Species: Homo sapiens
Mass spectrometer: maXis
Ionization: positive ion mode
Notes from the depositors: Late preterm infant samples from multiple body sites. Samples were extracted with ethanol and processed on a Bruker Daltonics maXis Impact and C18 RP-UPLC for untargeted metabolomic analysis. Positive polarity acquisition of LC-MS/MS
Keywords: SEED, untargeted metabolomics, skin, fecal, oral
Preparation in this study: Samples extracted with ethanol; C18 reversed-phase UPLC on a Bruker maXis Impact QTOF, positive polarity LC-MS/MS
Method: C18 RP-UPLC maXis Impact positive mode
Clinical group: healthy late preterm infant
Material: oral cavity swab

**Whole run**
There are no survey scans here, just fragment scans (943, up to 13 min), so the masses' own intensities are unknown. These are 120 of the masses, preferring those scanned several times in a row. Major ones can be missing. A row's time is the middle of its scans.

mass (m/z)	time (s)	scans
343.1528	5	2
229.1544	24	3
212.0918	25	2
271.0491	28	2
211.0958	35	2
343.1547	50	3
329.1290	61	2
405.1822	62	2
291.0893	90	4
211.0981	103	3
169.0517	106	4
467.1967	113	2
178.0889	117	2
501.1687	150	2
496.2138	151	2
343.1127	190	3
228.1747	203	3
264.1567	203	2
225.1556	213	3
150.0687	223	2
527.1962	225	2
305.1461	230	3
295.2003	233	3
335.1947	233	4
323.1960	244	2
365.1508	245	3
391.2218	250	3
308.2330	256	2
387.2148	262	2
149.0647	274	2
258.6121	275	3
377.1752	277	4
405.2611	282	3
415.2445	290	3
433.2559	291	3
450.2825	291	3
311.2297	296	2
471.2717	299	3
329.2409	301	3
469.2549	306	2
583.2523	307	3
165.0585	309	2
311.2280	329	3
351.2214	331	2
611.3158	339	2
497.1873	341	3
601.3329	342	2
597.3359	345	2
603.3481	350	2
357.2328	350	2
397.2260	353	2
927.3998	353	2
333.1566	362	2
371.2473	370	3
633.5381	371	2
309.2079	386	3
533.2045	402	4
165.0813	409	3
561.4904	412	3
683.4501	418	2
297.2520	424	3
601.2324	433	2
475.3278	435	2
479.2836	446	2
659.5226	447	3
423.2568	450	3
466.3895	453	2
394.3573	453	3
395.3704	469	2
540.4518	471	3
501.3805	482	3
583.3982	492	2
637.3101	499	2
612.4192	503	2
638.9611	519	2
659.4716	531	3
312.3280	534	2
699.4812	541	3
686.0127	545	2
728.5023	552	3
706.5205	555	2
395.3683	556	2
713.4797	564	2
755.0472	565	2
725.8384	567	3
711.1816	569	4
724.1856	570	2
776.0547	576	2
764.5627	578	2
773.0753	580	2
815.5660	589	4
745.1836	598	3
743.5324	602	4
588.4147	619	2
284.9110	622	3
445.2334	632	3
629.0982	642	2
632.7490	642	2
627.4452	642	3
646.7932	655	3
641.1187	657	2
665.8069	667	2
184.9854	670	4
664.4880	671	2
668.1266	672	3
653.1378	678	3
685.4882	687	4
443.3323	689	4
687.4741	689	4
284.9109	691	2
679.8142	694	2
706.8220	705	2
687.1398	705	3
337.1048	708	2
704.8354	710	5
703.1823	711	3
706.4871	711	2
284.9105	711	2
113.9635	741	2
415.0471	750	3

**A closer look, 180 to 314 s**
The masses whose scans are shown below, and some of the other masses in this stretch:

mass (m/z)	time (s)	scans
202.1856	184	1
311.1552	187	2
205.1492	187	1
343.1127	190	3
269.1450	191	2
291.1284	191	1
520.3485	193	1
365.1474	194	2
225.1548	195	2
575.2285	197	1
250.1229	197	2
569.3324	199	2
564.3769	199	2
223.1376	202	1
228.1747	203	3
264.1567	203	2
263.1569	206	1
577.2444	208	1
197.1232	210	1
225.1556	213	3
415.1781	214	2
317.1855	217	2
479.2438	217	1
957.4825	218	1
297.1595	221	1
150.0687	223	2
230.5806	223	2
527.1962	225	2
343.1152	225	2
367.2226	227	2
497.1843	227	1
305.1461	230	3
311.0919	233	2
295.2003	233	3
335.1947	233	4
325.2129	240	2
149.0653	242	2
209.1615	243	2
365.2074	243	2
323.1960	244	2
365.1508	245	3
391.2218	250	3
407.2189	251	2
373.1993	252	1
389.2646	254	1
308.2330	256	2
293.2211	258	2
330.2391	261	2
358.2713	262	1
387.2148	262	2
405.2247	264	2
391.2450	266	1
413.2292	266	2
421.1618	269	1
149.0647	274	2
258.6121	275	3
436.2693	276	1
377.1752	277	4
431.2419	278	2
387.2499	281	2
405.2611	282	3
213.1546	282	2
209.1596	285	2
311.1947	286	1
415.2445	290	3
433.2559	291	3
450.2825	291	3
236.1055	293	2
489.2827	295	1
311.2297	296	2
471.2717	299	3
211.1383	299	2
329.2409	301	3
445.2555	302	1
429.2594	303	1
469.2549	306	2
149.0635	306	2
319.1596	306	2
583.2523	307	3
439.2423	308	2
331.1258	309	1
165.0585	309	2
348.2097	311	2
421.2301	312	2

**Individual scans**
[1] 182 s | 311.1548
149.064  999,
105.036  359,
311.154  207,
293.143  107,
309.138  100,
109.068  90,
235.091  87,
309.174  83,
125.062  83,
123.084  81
Losses from the precursor: H2O to 293.143. Tentative formulas, best first: C14H23N4O2S+, score 0.09.

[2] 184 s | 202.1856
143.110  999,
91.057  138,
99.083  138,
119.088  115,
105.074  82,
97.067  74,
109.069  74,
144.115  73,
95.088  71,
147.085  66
Losses from the precursor: C3H9N to 143.110.

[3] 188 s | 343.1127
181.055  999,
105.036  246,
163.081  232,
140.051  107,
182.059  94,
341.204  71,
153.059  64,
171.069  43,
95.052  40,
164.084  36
Tentative formulas, best first: C18H16FN2O4+, score 0.39.

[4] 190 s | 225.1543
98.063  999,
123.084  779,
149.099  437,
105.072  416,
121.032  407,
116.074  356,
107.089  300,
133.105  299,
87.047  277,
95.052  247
No confident match or formula.

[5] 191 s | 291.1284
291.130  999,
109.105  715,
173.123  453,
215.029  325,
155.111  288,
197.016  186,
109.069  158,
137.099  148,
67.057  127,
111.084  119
No confident match or formula.

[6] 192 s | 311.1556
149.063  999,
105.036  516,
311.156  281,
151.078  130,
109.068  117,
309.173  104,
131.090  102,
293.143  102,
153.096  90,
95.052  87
Losses from the precursor: H2O to 293.143, C6H12O6 to 131.090.

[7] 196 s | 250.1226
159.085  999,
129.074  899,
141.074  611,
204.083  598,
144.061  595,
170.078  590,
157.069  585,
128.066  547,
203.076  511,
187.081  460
Tentative formulas, best first: C9H20N3O3S+, score 0.17.

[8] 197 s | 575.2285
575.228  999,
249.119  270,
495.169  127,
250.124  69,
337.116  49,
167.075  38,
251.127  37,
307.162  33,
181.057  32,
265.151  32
Best ion formula, uncertain: C31H36NaO9+. A better scan would help confirm this.

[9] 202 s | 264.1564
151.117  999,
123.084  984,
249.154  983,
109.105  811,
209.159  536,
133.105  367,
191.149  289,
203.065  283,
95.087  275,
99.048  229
By mass alone: 95.087 C7H11+.

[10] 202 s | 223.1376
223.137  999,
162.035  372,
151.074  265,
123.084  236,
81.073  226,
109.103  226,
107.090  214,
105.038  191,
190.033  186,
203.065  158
Not annotated.

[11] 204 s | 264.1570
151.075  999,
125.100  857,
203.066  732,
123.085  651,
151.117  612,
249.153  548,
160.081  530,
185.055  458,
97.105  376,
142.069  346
Unknown.

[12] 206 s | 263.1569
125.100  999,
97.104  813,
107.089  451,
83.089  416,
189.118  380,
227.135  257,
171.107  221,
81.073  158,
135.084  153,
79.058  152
Losses from the precursor: 2 H2O to 227.135.

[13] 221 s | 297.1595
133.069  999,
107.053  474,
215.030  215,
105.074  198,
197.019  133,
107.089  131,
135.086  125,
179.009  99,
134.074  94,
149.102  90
Best ion formula, uncertain: C18H21N2O2+. A better scan would help confirm this. Much of the strong signal is not assigned to this ion.

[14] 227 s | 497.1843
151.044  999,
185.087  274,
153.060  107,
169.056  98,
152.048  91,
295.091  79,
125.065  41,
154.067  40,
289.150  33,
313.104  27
Best ion formula, uncertain: C24H30N2NaO8+. Another ion of the same compound would help confirm this.

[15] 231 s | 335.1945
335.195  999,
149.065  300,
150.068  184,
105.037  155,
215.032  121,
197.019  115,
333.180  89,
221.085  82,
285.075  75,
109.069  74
Not annotated.

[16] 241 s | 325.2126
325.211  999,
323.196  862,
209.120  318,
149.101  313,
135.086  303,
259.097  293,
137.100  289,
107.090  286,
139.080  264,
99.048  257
No confident match or formula.

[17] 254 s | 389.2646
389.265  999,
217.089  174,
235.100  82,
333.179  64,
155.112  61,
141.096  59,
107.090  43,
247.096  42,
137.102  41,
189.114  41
Best ion formula, uncertain: C24H37O4+. A better scan would help confirm this.

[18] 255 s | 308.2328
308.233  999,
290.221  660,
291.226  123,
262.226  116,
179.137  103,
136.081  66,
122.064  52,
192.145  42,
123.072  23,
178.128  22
Losses from the precursor: H2O to 290.221, CH2O2 to 262.226. Tentative formulas, best first: C17H30N3O2+, score 0.58. If right, neutral C17H29N3O2, [M+H]+. Under C17H30N3O2+: fragments: 290.221 C17H28N3O+, 262.226 C16H28N3+.

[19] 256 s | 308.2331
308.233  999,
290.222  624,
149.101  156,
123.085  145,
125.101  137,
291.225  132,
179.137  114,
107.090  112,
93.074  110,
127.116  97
Losses from the precursor: H2O to 290.222. Tentative formulas, best first: C17H30N3O2+, score 0.37.

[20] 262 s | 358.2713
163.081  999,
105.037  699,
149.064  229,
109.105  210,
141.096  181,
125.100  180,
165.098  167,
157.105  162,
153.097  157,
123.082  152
By mass alone: 123.082 C8H11O+.

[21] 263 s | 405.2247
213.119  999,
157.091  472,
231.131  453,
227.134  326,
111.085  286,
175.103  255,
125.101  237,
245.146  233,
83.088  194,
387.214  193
Best ion formula, uncertain: C21H34NaO6+. Another ion of the same compound would help confirm this. Much of the strong signal is not assigned to this ion.

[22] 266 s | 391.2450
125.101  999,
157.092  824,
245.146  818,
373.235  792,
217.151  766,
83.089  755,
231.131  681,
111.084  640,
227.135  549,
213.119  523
Best ion formula, uncertain: C21H36NaO5+. Another ion of the same compound would help confirm this. Much of the strong signal is not assigned to this ion.

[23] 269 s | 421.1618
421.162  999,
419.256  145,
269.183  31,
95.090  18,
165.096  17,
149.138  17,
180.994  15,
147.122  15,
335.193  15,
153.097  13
Best ion formula, uncertain: C23H26NaO6+. Another ion of the same compound would help confirm this.

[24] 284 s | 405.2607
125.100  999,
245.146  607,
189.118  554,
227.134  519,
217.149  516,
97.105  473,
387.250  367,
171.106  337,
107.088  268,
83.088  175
Losses from the precursor: H2O to 387.250.

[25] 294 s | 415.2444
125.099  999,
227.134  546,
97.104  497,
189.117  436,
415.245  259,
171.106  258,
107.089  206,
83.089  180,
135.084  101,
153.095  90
Best ion formula, uncertain: C23H36NaO5+. Another ion of the same compound would help confirm this. Much of the strong signal is not assigned to this ion.

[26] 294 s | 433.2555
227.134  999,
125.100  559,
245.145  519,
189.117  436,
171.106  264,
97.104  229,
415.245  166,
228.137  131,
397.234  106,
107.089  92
Losses from the precursor: H2O to 415.245, 2 H2O to 397.234.

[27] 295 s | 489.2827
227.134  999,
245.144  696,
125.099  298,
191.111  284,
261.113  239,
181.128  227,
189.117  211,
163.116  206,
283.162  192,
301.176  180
The ion at 245.144 would be the monomer if this is a proton-bound dimer.

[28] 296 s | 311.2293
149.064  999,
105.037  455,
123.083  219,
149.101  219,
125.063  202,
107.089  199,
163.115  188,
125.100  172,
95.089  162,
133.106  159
No annotation.

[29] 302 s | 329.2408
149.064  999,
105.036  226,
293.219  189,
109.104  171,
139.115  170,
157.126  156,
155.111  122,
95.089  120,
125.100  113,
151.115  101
Losses from the precursor: 2 H2O to 293.219.

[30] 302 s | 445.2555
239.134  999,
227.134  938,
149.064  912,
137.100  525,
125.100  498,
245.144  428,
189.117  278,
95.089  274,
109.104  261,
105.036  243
No confident match or formula.

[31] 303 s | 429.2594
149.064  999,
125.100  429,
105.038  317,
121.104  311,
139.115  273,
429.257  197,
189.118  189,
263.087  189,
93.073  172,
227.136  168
Best ion formula, uncertain: C24H38NaO5+. Another ion of the same compound would help confirm this. Much of the strong signal is not assigned to this ion.

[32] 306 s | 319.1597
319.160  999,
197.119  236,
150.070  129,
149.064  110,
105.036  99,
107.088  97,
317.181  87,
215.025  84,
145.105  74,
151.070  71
Not annotated.

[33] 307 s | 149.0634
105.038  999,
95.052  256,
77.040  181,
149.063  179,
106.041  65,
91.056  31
Tentative formulas, best first: C6H13O2S+, score 0.29.

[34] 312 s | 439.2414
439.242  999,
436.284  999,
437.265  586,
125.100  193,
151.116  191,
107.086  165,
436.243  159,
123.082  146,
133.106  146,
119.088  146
By mass alone: 107.086 C8H11+.

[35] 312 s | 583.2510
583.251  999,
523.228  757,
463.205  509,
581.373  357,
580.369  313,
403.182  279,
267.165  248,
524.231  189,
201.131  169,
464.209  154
Best ion formula, uncertain: C33H35N4O6+. A better scan would help confirm this. (p = 0.70).
Assigned peaks:
583.251 C33H35N4O6+ (precursor)
523.228 C32H31N2O5+ (loss of CH4N2O)
463.205 C30H27N2O3+
267.165 C9H23N4O5+

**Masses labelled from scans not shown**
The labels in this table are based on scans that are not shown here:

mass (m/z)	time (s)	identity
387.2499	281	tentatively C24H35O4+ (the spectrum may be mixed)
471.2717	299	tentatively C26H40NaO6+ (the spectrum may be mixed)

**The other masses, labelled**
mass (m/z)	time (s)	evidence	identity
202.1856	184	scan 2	not assigned
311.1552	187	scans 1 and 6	not assigned
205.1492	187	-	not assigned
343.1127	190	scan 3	not assigned
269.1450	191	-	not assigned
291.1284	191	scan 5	not assigned
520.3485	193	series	likely a PEG-type polymer or detergent, in a series with steps of C2H4O
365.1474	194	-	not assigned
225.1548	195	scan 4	not assigned
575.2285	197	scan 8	tentatively C31H36NaO9+
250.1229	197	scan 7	not assigned
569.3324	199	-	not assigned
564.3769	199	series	likely a PEG-type polymer or detergent, in a series with steps of C2H4O
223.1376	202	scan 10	not assigned
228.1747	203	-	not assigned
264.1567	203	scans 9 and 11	not assigned
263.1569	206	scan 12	not assigned
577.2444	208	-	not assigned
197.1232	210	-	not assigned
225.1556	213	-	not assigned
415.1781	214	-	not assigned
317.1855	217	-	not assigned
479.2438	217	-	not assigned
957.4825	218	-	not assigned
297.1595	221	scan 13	tentatively C18H21N2O2+ (the spectrum may be mixed)
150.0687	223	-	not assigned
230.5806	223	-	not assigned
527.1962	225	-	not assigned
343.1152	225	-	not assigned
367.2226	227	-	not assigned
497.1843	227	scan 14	tentatively C24H30N2NaO8+
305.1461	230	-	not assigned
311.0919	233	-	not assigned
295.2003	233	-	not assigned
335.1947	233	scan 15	not assigned
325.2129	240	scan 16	not assigned
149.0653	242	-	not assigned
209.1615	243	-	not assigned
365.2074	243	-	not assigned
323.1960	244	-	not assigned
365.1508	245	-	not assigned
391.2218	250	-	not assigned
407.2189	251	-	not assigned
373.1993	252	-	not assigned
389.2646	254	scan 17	tentatively C24H37O4+
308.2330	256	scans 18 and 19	not assigned
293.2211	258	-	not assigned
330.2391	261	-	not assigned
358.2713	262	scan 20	not assigned
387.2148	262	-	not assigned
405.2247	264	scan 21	tentatively C21H34NaO6+ (the spectrum may be mixed)
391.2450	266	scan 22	tentatively C21H36NaO5+ (the spectrum may be mixed)
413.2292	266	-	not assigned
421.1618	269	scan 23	tentatively C23H26NaO6+
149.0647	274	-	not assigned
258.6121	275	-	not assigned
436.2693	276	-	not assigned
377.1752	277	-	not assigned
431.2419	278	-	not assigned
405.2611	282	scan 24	not assigned
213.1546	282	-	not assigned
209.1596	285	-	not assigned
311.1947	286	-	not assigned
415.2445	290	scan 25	tentatively C23H36NaO5+ (the spectrum may be mixed)
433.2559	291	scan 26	not assigned
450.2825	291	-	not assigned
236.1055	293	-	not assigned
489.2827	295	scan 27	not assigned
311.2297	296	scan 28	not assigned
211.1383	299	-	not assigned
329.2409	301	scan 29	not assigned
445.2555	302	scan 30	not assigned
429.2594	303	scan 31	tentatively C24H38NaO5+ (the spectrum may be mixed)
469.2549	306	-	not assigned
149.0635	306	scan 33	not assigned
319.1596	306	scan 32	not assigned
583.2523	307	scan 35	tentatively C33H35N4O6+
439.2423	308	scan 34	not assigned
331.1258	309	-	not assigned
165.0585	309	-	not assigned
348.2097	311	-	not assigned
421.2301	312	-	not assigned